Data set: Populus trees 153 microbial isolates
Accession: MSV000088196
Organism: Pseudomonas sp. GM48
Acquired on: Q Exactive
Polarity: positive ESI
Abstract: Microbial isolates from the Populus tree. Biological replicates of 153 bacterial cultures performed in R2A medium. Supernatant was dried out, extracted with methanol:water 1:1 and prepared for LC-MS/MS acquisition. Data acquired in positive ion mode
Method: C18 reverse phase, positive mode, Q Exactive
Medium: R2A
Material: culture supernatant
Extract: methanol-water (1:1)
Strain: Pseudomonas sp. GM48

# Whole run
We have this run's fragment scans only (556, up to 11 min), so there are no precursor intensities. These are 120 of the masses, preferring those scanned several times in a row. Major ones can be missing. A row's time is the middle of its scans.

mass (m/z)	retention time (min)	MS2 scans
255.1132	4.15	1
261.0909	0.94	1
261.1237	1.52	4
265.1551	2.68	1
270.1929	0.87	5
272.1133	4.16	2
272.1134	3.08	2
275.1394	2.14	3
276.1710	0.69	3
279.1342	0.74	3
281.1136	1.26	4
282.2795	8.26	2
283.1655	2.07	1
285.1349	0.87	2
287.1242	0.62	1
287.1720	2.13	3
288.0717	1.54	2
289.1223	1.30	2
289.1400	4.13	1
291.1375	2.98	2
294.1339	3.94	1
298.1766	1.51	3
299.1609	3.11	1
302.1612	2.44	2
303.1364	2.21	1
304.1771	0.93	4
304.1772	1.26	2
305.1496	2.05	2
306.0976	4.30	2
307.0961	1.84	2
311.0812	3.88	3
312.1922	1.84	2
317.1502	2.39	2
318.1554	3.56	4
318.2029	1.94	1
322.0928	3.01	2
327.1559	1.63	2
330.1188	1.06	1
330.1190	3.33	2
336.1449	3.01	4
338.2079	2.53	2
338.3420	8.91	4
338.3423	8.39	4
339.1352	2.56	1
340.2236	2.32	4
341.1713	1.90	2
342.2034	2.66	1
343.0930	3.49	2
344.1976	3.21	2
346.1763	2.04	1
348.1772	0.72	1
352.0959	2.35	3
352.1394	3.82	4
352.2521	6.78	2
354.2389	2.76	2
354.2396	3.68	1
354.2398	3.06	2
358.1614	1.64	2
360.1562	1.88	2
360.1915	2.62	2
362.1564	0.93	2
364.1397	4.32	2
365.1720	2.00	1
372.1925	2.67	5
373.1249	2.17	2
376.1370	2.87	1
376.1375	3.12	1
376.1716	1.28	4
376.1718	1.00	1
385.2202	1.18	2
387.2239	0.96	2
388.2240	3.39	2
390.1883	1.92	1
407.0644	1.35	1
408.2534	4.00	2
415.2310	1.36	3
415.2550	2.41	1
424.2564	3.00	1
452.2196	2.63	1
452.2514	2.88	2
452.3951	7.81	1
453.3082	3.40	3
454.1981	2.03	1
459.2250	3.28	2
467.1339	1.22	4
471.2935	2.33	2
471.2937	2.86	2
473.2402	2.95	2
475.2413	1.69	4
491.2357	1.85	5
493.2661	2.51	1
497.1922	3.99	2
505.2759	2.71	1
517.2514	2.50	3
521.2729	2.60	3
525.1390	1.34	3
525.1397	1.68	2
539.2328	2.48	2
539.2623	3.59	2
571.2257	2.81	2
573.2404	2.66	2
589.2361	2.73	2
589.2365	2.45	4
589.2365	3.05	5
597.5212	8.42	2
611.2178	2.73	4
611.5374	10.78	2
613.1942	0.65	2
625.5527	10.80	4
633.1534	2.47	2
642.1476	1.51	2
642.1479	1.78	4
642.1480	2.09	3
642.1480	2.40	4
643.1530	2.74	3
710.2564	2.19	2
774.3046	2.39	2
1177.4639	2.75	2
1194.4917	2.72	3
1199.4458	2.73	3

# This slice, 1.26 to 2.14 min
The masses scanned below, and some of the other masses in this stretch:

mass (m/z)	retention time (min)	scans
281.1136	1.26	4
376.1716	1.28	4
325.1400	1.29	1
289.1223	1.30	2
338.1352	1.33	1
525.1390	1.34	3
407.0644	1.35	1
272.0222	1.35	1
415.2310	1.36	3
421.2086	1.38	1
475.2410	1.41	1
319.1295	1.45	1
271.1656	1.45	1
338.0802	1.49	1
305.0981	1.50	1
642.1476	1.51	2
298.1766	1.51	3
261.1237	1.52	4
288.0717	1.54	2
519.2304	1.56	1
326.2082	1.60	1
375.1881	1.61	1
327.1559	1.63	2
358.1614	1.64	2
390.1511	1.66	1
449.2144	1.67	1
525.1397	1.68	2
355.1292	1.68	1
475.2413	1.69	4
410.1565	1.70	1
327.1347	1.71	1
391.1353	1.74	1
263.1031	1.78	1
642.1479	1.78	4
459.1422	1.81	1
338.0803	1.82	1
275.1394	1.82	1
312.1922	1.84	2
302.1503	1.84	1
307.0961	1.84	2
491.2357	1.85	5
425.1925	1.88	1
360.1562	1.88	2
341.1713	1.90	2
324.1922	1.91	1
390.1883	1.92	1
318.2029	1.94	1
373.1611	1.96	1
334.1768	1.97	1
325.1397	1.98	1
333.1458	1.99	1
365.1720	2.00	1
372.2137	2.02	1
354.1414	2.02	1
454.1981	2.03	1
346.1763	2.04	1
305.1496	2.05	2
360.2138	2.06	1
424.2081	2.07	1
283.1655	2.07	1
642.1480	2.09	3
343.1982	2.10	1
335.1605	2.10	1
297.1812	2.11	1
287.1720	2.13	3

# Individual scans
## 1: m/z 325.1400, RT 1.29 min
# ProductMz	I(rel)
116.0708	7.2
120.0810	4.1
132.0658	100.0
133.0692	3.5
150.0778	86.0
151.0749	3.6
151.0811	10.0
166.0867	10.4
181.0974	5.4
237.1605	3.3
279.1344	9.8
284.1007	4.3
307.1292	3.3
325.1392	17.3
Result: Ion formula probably C15H21N2O6+. Estimated probability 0.67.
Fragment ions: 325.1392 C15H21N2O6+ (precursor); 279.1344 C14H19N2O4+ (CH2O2 lost); 181.0974 C9H13N2O2+ (C6H8O4 lost); 166.0867 C9H12NO2+ (C6H9NO4 lost); 132.0658 C5H10NO3+ (C10H11NO3 lost); 120.0810 C8H10N+; 116.0708 C5H10NO2+

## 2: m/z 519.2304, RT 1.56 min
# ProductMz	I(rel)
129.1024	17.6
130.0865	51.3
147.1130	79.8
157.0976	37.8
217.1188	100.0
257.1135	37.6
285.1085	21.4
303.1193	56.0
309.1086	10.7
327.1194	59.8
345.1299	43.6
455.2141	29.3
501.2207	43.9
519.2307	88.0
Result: Ion formula probably C21H35N4O11+. Estimated probability 0.56.
Fragment ions: 519.2307 C21H35N4O11+ (precursor); 501.2207 C21H33N4O10+ (H2O lost); 455.2141 C20H31N4O8+ (CH2O2 + H2O lost); 345.1299 C14H21N2O8+ (C7H14N2O3 lost); 327.1194 C14H19N2O7+ (C7H16N2O4 lost); 309.1086 C14H17N2O6+; 303.1193 C12H19N2O7+; 285.1085 C12H17N2O6+; 257.1135 C11H17N2O5+; 217.1188 C9H17N2O4+; 157.0976 C7H13N2O2+; 147.1130 C6H15N2O2+; 130.0865 C6H12NO2+; 129.1024 C6H13N2O+

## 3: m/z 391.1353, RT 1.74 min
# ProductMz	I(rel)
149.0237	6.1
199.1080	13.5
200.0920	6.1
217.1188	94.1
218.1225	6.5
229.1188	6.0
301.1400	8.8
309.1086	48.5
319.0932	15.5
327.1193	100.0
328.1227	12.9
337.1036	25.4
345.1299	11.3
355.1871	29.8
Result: C15H23N2O10+; most likely C15H22N2O10 as [M+H]+. No structure assigned. Estimated probability 0.87. Class: Carboxylic acids and derivatives.
Fragment ions: 345.1299 C14H21N2O8+ (CH2O2 lost); 337.1036 C15H17N2O7+ (3 H2O lost); 327.1193 C14H19N2O7+ (CH2O2 + H2O lost); 319.0932 C15H15N2O6+; 309.1086 C14H17N2O6+; 301.1400 C13H21N2O6+ (C2H2O4 lost); 229.1188 C10H17N2O4+ (C5H6O6 lost); 217.1188 C9H17N2O4+ (C6H6O6 lost); 200.0920 C9H14NO4+ (C6H9NO6 lost); 199.1080 C9H15N2O3+ (C6H8O7 lost); 149.0237 C8H5O3+

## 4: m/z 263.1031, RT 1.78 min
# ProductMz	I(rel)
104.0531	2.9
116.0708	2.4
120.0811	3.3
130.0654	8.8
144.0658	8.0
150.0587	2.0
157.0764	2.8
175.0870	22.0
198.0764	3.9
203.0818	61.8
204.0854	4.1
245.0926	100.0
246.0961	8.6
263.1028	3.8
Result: Tentatively O=C(O)CC1NC(=O)C(Cc2ccccc2)NC1=O or a related isomer (C13H14N2O4, [M+H]+). Estimated probability 0.65. Class: Carboxylic acids and derivatives.
Fragment ions: 263.1028 C13H15N2O4+ (precursor); 245.0926 C13H13N2O3+ (H2O lost); 203.0818 C11H11N2O2+ (C2H4O2 lost); 175.0870 C10H11N2O+ (C3H4O3 lost); 144.0658 C6H10NO3+ (C7H5NO lost); 130.0654 C9H8N+ (C4H7NO4 lost)

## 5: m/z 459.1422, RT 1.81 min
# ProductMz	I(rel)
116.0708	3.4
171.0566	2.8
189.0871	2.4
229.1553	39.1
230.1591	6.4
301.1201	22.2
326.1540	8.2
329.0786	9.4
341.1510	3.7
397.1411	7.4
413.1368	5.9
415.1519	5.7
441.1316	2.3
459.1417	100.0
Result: Losses from the precursor: CO2 to 415.1519, CH2O2 to 413.1368. Small ions: 116.0708 C5H10NO2+.

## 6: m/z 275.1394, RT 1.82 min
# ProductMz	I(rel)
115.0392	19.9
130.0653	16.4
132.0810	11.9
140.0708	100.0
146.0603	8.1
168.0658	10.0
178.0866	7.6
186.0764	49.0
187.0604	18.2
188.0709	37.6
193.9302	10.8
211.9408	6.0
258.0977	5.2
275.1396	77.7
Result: C15H19N2O3+; most likely C15H18N2O3 as [M+H]+. No structure assigned. Estimated probability 0.78.
Fragment ions: 275.1396 C15H19N2O3+ (precursor); 188.0709 C11H10NO2+ (C4H9NO lost); 178.0866 C10H12NO2+ (C5H7NO lost); 168.0658 C8H10NO3+ (C7H9N lost); 146.0603 C9H8NO+ (C6H11NO2 lost); 140.0708 C7H10NO2+ (C8H9NO lost); 132.0810 C9H10N+ (C6H9NO3 lost); 130.0653 C9H8N+ (C6H11NO3 lost); 115.0392 C5H7O3+ (C10H12N2 lost)

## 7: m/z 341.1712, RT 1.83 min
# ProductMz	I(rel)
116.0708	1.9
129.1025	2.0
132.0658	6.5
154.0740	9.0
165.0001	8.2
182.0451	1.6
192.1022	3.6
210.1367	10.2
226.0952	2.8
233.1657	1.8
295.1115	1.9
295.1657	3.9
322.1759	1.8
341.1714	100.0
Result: C16H25N2O6+; most likely C16H24N2O6 as [M+H]+. No structure assigned. This scan alone may not settle the call. Estimated probability 0.73.
Fragment ions: 341.1714 C16H25N2O6+ (precursor); 295.1657 C15H23N2O4+ (CH2O2 lost); 233.1657 C14H21N2O+ (C2H4O5 lost); 226.0952 C10H14N2O4+•; 210.1367 C11H18N2O2+•; 192.1022 C11H14NO2+ (C5H11NO4 lost); 182.0451 C8H8NO4+ (C8H17NO2 lost); 154.0740 C7H10N2O2+•; 132.0658 C5H10NO3+; 129.1025 C6H13N2O+; 116.0708 C5H10NO2+
Chance of each structure for C16H24N2O6 [M+H]+: Miridesap, O=C(O)C1CCCN1C(=O)CCCCC(=O)N1CCCC1C(=O)O (0.10); none of these (0.90)

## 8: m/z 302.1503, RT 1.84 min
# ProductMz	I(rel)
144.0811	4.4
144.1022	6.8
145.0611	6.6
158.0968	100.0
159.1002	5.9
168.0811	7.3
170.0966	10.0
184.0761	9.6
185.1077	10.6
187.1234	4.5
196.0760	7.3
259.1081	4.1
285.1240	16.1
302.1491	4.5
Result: C16H20N3O3+; most likely C16H19N3O3 as [M+H]+. No structure assigned. Estimated probability 1.00.
Fragment ions: 302.1491 C16H20N3O3+ (precursor); 285.1240 C16H17N2O3+ (NH3 lost); 259.1081 C14H15N2O3+ (C2H5N lost); 196.0760 C13H10NO+ (C3H10N2O2 lost); 187.1234 C12H15N2+ (C4H5NO3 lost); 185.1077 C12H13N2+ (C4H7NO3 lost); 184.0761 C12H10NO+ (C4H10N2O2 lost); 170.0966 C12H12N+ (C4H8N2O3 lost); 168.0811 C12H10N+ (C4H10N2O3 lost); 158.0968 C11H12N+ (C5H8N2O3 lost); 145.0611 C5H9N2O3+ (C11H11N lost); 144.1022 C7H14NO2+ (C9H6N2O lost); 144.0811 C10H10N+ (C6H10N2O3 lost)
Chance of each structure for C16H19N3O3 [M+H]+: CC(NC(=O)C1Cc2c([nH]c3ccccc23)C(C)N1)C(=O)O (in silico) (0.16); none of these (0.84)

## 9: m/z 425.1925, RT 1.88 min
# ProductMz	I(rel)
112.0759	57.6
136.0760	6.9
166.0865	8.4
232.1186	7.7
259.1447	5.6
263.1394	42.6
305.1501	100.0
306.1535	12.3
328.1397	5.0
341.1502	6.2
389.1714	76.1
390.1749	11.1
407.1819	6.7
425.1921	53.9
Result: C20H29N2O8+; most likely C20H28N2O8 as [M+H]+. No structure assigned. Estimated probability 0.99. Class: Carboxylic acids and derivatives.
Fragment ions: 425.1921 C20H29N2O8+ (precursor); 407.1819 C20H27N2O7+ (H2O lost); 389.1714 C20H25N2O6+ (2 H2O lost); 341.1502 C19H21N2O4+; 328.1397 C15H22NO7+ (C5H7NO lost); 305.1501 C16H21N2O4+ (C4H8O4 lost); 263.1394 C14H19N2O3+ (C6H10O5 lost); 259.1447 C15H19N2O2+ (C5H10O6 lost); 232.1186 C10H18NO5+ (C10H11NO3 lost); 166.0865 C9H12NO2+; 136.0760 C8H10NO+; 112.0759 C6H10NO+

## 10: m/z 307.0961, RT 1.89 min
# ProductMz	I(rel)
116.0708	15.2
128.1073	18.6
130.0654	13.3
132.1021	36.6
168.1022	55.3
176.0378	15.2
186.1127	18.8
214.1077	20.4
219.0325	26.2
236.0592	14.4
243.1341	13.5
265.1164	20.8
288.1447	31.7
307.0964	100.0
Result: Small ions: 132.1021 C6H14NO2+, 130.0654 C9H8N+, 128.1073 C7H14NO+, 116.0708 C5H10NO2+. Often a marker: 130.0654 (indole methylene); isomers are possible.

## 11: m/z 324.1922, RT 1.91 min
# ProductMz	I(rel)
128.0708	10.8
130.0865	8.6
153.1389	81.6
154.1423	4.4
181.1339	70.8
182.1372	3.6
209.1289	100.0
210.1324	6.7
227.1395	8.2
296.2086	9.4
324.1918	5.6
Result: C16H26N3O4+; most likely C16H25N3O4 as [M+H]+. No structure assigned. Estimated probability 0.98. Class: Carboxylic acids and derivatives.
Fragment ions: 324.1918 C16H26N3O4+ (precursor); 227.1395 C11H19N2O3+ (C5H7NO lost); 209.1289 C11H17N2O2+ (C5H9NO2 lost); 181.1339 C10H17N2O+ (C6H9NO3 lost); 153.1389 C9H17N2+ (C7H9NO4 lost); 130.0865 C6H12NO2+ (C10H14N2O2 lost); 128.0708 C6H10NO2+ (C10H16N2O2 lost)

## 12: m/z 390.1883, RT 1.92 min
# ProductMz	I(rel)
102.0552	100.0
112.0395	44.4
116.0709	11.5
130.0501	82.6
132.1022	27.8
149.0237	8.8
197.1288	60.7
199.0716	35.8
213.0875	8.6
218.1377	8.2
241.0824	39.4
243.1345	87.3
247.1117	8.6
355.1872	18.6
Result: C16H28N3O8+; most likely C16H27N3O8 as [M+H]+. No structure assigned. Estimated probability 0.98.
Fragment ions: 243.1345 C11H19N2O4+ (C5H9NO4 lost); 241.0824 C10H13N2O5+ (C6H15NO3 lost); 213.0875 C9H13N2O4+ (C7H15NO4 lost); 199.0716 C8H11N2O4+ (C8H17NO4 lost); 197.1288 C10H17N2O2+ (C6H11NO6 lost); 149.0237 C8H5O3+; 132.1022 C6H14NO2+; 130.0501 C5H8NO3+; 116.0709 C5H10NO2+; 112.0395 C5H6NO2+; 102.0552 C4H8NO2+

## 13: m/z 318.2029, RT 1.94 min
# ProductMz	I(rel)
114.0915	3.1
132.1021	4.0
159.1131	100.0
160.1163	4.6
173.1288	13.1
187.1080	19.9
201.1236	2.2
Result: C14H28N3O5+; most likely C14H27N3O5 as [M+H]+. No structure assigned. Estimated probability 1.00. Class: Carboxylic acids and derivatives.
Fragment ions: 187.1080 C8H15N2O3+ (C6H13NO2 lost); 173.1288 C8H17N2O2+ (C6H11NO3 lost); 159.1131 C7H15N2O2+ (C7H13NO3 lost); 132.1021 C6H14NO2+ (C8H14N2O3 lost)
Chance of each structure for C14H27N3O5 [M+H]+: Ser-Val-Leu, CC(C)CC(NC(=O)C(NC(=O)C(N)CO)C(C)C)C(=O)O (0.25); Ser-Val-Ile, CCC(C)C(NC(=O)C(NC(=O)C(N)CO)C(C)C)C(=O)O (0.12); none of these (0.63)

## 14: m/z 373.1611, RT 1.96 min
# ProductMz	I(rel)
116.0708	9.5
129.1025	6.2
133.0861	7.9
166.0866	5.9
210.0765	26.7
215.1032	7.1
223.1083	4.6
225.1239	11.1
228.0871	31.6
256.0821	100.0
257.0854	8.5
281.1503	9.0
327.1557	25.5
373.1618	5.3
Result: C16H25N2O8+; most likely C16H24N2O8 as [M+H]+. No structure assigned. Estimated probability 0.92.
Fragment ions: 373.1618 C16H25N2O8+ (precursor); 327.1557 C15H23N2O6+ (CH2O2 lost); 281.1503 C14H21N2O4+ (C2H4O4 lost); 256.0821 C11H14NO6+ (C5H11NO2 lost); 228.0871 C10H14NO5+ (C6H11NO3 lost); 225.1239 C11H17N2O3+ (C5H8O5 lost); 223.1083 C11H15N2O3+ (C5H10O5 lost); 215.1032 C9H15N2O4+ (C7H10O4 lost); 210.0765 C10H12NO4+ (C6H13NO4 lost); 166.0866 C9H12NO2+; 133.0861 C6H13O3+; 129.1025 C6H13N2O+; 116.0708 C5H10NO2+

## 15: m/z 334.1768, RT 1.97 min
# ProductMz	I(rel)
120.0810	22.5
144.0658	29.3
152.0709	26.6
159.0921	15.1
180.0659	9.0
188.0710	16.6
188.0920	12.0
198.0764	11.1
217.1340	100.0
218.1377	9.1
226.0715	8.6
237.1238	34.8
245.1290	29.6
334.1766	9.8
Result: Tentatively Pro-Phe-Ala, CC(NC(=O)C(Cc1ccccc1)NC(=O)C1CCCN1)C(=O)O or a related isomer (C17H23N3O4, [M+H]+). Estimated probability 0.51.
Fragment ions: 334.1766 C17H24N3O4+ (precursor); 245.1290 C14H17N2O2+ (C3H7NO2 lost); 237.1238 C12H17N2O3+ (C5H7NO lost); 217.1340 C13H17N2O+ (C4H7NO3 lost); 198.0764 C9H12NO4+ (C8H12N2 lost); 188.0920 C8H14NO4+ (C9H10N2 lost); 188.0710 C11H10NO2+ (C6H14N2O2 lost); 180.0659 C9H10NO3+ (C8H14N2O lost); 159.0921 C10H11N2+ (C7H13NO4 lost); 152.0709 C8H10NO2+ (C9H14N2O2 lost); 144.0658 C6H10NO3+ (C11H14N2O lost); 120.0810 C8H10N+
Chance of each structure for C17H23N3O4 [M+H]+: Pro-Phe-Ala, CC(NC(=O)C(Cc1ccccc1)NC(=O)C1CCCN1)C(=O)O (0.23); none of these (0.77)

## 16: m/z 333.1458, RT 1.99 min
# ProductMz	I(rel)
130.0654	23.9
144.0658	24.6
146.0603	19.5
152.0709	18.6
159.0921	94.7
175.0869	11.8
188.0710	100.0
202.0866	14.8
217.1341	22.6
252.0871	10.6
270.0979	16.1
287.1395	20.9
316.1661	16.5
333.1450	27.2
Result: Ion formula probably C17H21N2O5+. This scan alone may not settle the call. Estimated probability 0.69.
Fragment ions: 333.1450 C17H21N2O5+ (precursor); 287.1395 C16H19N2O3+ (CH2O2 lost); 252.0871 C12H14NO5+ (C5H7N lost); 217.1341 C13H17N2O+ (C4H4O4 lost); 202.0866 C12H12NO2+ (C5H9NO3 lost); 188.0710 C11H10NO2+ (C6H11NO3 lost); 175.0869 C10H11N2O+ (C7H10O4 lost); 159.0921 C10H11N2+ (C7H10O5 lost); 152.0709 C8H10NO2+ (C9H11NO3 lost); 146.0603 C9H8NO+ (C8H13NO4 lost); 144.0658 C6H10NO3+ (C11H11NO2 lost); 130.0654 C9H8N+
Chance of each structure for C17H20N2O5 [M+H]+: CC(CCC(=O)NC(Cc1c[nH]c2ccccc12)C(=O)O)C(=O)O (0.08); O=C(O)CCCCC(=O)NC(Cc1c[nH]c2ccccc12)C(=O)O (in silico) (0.05); CCOC(=O)CCC(=O)NC(Cc1c[nH]c2ccccc12)C(=O)O (0.03); none of these (0.84)

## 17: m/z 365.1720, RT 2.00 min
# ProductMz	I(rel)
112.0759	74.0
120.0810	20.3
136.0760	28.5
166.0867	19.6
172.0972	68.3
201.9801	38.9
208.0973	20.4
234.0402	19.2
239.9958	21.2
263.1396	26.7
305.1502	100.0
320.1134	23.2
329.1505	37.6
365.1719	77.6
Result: Ion formula probably C18H25N2O6+. This scan alone may not settle the call. Estimated probability 0.73.
Fragment ions: 365.1719 C18H25N2O6+ (precursor); 329.1505 C18H21N2O4+ (2 H2O lost); 320.1134 C16H18NO6+ (C2H7N lost); 305.1502 C16H21N2O4+ (C2H4O2 lost); 263.1396 C14H19N2O3+ (C4H6O3 lost); 234.0402 C11H8NO5+ (C7H17NO lost); 208.0973 C11H14NO3+ (C7H11NO3 lost); 172.0972 C8H14NO3+ (C10H11NO3 lost); 166.0867 C9H12NO2+ (C9H13NO4 lost); 136.0760 C8H10NO+; 120.0810 C8H10N+; 112.0759 C6H10NO+

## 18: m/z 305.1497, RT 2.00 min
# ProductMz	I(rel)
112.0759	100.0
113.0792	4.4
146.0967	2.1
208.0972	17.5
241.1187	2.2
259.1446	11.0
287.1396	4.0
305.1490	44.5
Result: Composition C16H21N2O4+; not identified further. Estimated probability 0.98. Class: Carboxylic acids and derivatives.
Fragment ions: 305.1490 C16H21N2O4+ (precursor); 259.1446 C15H19N2O2+ (CH2O2 lost); 208.0972 C11H14NO3+ (C5H7NO lost); 112.0759 C6H10NO+ (C10H11NO3 lost)

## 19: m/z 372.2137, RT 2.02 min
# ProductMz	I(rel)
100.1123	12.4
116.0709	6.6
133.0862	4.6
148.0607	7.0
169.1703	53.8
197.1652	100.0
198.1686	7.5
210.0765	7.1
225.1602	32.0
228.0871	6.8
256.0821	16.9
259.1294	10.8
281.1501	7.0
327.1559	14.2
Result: C17H30N3O6+; most likely C17H29N3O6 as [M+H]+. No structure assigned. Estimated probability 0.93.
Fragment ions: 327.1559 C15H23N2O6+ (C2H7N lost); 281.1501 C14H21N2O4+ (C3H9NO2 lost); 259.1294 C11H19N2O5+ (C6H11NO lost); 256.0821 C11H14NO6+ (C6H16N2 lost); 228.0871 C10H14NO5+ (C7H16N2O lost); 225.1602 C12H21N2O2+ (C5H9NO4 lost); 210.0765 C10H12NO4+ (C7H18N2O2 lost); 197.1652 C11H21N2O+ (C6H9NO5 lost); 169.1703 C10H21N2+; 148.0607 C5H10NO4+; 133.0862 C6H13O3+; 116.0709 C5H10NO2+; 100.1123 C6H14N+

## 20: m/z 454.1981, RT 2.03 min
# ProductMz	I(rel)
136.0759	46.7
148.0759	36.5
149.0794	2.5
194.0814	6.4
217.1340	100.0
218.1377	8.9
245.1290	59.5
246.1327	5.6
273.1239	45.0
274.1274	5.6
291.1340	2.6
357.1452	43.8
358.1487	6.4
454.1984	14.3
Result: C24H28N3O6+; most likely C24H27N3O6 as [M+H]+. No structure assigned. Estimated probability 0.97. Class: Carboxylic acids and derivatives.
Fragment ions: 454.1984 C24H28N3O6+ (precursor); 357.1452 C19H21N2O5+ (C5H7NO lost); 273.1239 C15H17N2O3+ (C9H11NO3 lost); 245.1290 C14H17N2O2+; 217.1340 C13H17N2O+; 194.0814 C10H12NO3+; 148.0759 C9H10NO+; 136.0759 C8H10NO+

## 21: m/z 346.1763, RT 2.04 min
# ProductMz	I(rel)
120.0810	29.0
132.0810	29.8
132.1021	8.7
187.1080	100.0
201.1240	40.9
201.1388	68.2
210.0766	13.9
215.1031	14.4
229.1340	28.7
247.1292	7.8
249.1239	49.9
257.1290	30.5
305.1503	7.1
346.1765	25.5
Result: Ion formula probably C18H24N3O4+. This ion alone may not settle the call. Estimated probability 0.86.
Fragment ions: 346.1765 C18H24N3O4+ (precursor); 305.1503 C16H21N2O4+ (C2H3N lost); 257.1290 C15H17N2O2+ (C3H7NO2 lost); 249.1239 C13H17N2O3+ (C5H7NO lost); 229.1340 C14H17N2O+ (C4H7NO3 lost); 215.1031 C9H15N2O4+ (C9H9N lost); 210.0766 C10H12NO4+ (C8H12N2 lost); 201.1388 C13H17N2+ (C5H7NO4 lost); 201.1240 C9H17N2O3+ (C9H7NO lost); 187.1080 C8H15N2O3+ (C10H9NO lost); 132.1021 C6H14NO2+; 132.0810 C9H10N+; 120.0810 C8H10N+

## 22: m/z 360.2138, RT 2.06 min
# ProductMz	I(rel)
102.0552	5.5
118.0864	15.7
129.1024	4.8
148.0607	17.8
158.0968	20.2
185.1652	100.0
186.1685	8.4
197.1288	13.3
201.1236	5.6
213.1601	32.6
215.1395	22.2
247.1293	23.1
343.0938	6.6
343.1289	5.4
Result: Tentatively Ile-Val-Glu, CCC(C)C(N)C(=O)NC(C(=O)NC(CCC(=O)O)C(=O)O)C(C)C or a related isomer (C16H29N3O6, [M+H]+). Estimated probability 0.50.
Fragment ions: 247.1293 C10H19N2O5+ (C6H11NO lost); 215.1395 C10H19N2O3+ (C6H11NO3 lost); 213.1601 C11H21N2O2+ (C5H9NO4 lost); 201.1236 C9H17N2O3+ (C7H13NO3 lost); 197.1288 C10H17N2O2+ (C6H13NO4 lost); 185.1652 C10H21N2O+ (C6H9NO5 lost); 158.0968 C11H12N+; 148.0607 C5H10NO4+; 129.1024 C6H13N2O+; 118.0864 C5H12NO2+; 102.0552 C4H8NO2+

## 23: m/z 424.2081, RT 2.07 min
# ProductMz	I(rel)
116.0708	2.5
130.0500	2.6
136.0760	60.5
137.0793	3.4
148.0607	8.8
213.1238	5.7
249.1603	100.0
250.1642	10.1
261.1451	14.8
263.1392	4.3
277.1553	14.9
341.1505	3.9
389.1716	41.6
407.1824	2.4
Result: C20H30N3O7+; most likely C20H29N3O7 as [M+H]+. No structure assigned. Estimated probability 0.97. Class: Polypeptides.
Fragment ions: 389.1716 C20H25N2O6+ (H2O + NH3 lost); 277.1553 C15H21N2O3+ (C5H9NO4 lost); 263.1392 C14H19N2O3+ (C6H11NO4 lost); 261.1451 C11H21N2O5+ (C9H9NO2 lost); 249.1603 C14H21N2O2+ (C6H9NO5 lost); 213.1238 C10H17N2O3+; 148.0607 C5H10NO4+; 136.0760 C8H10NO+
Chance of each structure for C20H29N3O7 [M+H]+: Tyr-Leu-Glu, CC(C)CC(NC(=O)C(N)Cc1ccc(O)cc1)C(=O)NC(CCC(=O)O)C(=O)O (0.10); Leu-Tyr-Glu, CC(C)CC(N)C(=O)NC(Cc1ccc(O)cc1)C(=O)NC(CCC(=O)O)C(=O)O (0.04); none of these (0.86)

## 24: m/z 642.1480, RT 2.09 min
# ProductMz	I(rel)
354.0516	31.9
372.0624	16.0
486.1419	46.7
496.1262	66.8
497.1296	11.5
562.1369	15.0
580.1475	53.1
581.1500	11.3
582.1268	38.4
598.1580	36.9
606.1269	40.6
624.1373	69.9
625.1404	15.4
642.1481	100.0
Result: Formula only (level 4): ion C24H30F2NO17+; adduct uncertain.
Fragment ions: 642.1481 C24H30F2NO17+ (precursor); 624.1373 C24H28F2NO16+ (H2O lost); 606.1269 C24H26F2NO15+ (2 H2O lost); 598.1580 C23H30F2NO15+ (CO2 lost); 582.1268 C22H26F2NO15+ (C2H4O2 lost); 580.1475 C23H28F2NO14+ (CH2O3 lost); 562.1369 C23H26F2NO13+ (CH4O4 lost); 354.0516 C7H16NO15+

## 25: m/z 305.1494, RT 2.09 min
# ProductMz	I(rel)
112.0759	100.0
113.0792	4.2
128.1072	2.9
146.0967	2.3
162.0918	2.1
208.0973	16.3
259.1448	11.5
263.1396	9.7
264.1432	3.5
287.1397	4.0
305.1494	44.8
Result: C16H21N2O4+; most likely C16H20N2O4 as [M+H]+. No structure assigned. Estimated probability 0.96. Class: Carboxylic acids and derivatives.
Fragment ions: 305.1494 C16H21N2O4+ (precursor); 263.1396 C14H19N2O3+ (C2H2O lost); 259.1448 C15H19N2O2+ (CH2O2 lost); 208.0973 C11H14NO3+ (C5H7NO lost); 112.0759 C6H10NO+ (C10H11NO3 lost)
Chance of each structure for C16H20N2O4 [M+H]+: CC(=O)N1CCCC1C(=O)NC(Cc1ccccc1)C(=O)O (0.23); CC(=O)NC(Cc1ccccc1)C(=O)N1CCCC1C(=O)O (0.04); none of these (0.73)

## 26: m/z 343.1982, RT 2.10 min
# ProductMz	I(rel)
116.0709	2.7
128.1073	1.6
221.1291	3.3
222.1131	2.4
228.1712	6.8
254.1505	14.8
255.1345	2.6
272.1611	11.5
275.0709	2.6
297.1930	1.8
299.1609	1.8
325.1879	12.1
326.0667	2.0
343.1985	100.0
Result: Ion formula probably C15H27N4O5+. Estimated probability 0.81.
Fragment ions: 343.1985 C15H27N4O5+ (precursor); 325.1879 C15H25N4O4+ (H2O lost); 299.1609 C14H23N2O5+ (CH4N2 lost); 297.1930 C14H25N4O3+ (CH2O2 lost); 272.1611 C12H22N3O4+ (C3H5NO lost); 255.1345 C12H19N2O4+ (C3H8N2O lost); 254.1505 C12H20N3O3+ (C3H7NO2 lost); 228.1712 C11H22N3O2+ (C4H5NO3 lost); 222.1131 C12H16NO3+ (C3H11N3O2 lost); 221.1291 C12H17N2O2+ (C3H10N2O3 lost); 128.1073 C7H14NO+; 116.0709 C5H10NO2+

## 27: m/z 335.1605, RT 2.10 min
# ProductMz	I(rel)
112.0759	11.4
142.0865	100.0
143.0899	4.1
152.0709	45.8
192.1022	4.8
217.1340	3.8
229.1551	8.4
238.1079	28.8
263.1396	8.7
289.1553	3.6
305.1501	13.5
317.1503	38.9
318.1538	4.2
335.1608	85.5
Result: C17H23N2O5+; most likely C17H22N2O5 as [M+H]+. No structure assigned. Estimated probability 0.99. Class: Carboxylic acids and derivatives.
Fragment ions: 335.1608 C17H23N2O5+ (precursor); 317.1503 C17H21N2O4+ (H2O lost); 305.1501 C16H21N2O4+ (CH2O lost); 263.1396 C14H19N2O3+ (C3H4O2 lost); 238.1079 C12H16NO4+ (C5H7NO lost); 192.1022 C11H14NO2+ (C6H9NO3 lost); 152.0709 C8H10NO2+ (C9H13NO3 lost); 142.0865 C7H12NO2+ (C10H11NO3 lost); 112.0759 C6H10NO+

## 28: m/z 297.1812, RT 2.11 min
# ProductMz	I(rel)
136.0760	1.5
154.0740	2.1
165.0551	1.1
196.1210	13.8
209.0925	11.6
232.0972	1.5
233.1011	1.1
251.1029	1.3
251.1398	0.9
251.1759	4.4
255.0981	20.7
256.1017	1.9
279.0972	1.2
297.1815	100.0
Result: Losses from the precursor: CH2O2 to 251.1759. Small ions: 136.0760 C8H10NO+.

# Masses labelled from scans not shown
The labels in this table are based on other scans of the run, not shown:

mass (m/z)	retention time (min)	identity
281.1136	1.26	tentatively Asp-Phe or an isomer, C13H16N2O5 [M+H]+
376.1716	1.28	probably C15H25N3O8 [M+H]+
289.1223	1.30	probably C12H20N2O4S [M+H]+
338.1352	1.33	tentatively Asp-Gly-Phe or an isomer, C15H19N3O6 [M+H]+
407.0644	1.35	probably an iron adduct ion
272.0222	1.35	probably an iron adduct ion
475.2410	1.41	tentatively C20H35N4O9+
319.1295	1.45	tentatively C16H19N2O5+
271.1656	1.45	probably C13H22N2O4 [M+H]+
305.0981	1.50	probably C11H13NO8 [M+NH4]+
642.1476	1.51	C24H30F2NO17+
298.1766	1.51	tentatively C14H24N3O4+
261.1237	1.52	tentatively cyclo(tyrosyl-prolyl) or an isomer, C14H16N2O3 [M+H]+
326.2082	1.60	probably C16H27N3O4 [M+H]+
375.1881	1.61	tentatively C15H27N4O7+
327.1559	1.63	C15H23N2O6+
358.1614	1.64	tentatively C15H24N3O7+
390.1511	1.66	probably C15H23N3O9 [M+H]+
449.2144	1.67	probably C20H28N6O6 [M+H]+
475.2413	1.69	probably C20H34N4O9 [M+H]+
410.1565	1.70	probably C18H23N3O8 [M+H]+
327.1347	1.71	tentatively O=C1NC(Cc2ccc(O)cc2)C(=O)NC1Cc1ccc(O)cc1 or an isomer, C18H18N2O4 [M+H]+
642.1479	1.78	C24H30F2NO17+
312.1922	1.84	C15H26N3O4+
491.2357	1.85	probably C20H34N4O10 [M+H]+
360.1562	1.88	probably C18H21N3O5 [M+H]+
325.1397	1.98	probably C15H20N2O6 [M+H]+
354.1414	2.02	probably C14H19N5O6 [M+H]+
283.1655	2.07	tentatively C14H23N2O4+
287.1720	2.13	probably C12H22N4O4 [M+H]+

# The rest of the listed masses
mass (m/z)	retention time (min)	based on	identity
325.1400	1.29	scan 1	tentatively C15H21N2O6+
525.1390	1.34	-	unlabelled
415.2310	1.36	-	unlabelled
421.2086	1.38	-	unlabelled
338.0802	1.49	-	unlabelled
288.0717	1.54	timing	probably [M+H]+ of the molecule that gives 305.0981 (C11H13NO8)
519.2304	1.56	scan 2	tentatively C21H35N4O11+
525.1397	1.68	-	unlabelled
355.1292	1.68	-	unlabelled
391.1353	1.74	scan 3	probably C15H22N2O10 [M+H]+
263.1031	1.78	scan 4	tentatively O=C(O)CC1NC(=O)C(Cc2ccccc2)NC1=O or an isomer, C13H14N2O4 [M+H]+
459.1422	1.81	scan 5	unlabelled
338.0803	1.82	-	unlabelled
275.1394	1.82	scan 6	probably C15H18N2O3 [M+H]+
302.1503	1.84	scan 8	probably C16H19N3O3 [M+H]+
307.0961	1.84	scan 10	unlabelled
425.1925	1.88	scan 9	probably C20H28N2O8 [M+H]+
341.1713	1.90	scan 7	probably C16H24N2O6 [M+H]+
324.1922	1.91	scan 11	probably C16H25N3O4 [M+H]+
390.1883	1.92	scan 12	probably C16H27N3O8 [M+H]+
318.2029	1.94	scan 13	probably C14H27N3O5 [M+H]+
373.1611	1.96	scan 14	probably C16H24N2O8 [M+H]+
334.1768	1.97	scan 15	tentatively Pro-Phe-Ala or an isomer, C17H23N3O4 [M+H]+
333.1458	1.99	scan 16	tentatively C17H21N2O5+
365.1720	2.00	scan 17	tentatively C18H25N2O6+
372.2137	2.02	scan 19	probably C17H29N3O6 [M+H]+
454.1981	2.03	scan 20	probably C24H27N3O6 [M+H]+
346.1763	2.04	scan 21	tentatively C18H24N3O4+
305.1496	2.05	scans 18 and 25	probably C16H20N2O4 [M+H]+
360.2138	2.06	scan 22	tentatively Ile-Val-Glu or an isomer, C16H29N3O6 [M+H]+
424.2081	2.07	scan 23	probably C20H29N3O7 [M+H]+
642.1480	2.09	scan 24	C24H30F2NO17+
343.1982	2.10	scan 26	tentatively C15H27N4O5+
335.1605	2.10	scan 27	probably C17H22N2O5 [M+H]+
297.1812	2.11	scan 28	unlabelled

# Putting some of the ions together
- At 1.50 min, 2 masses probably come from one molecule, C11H13NO8: 305.0981 [M+NH4]+ and 288.0717 [M+H]+.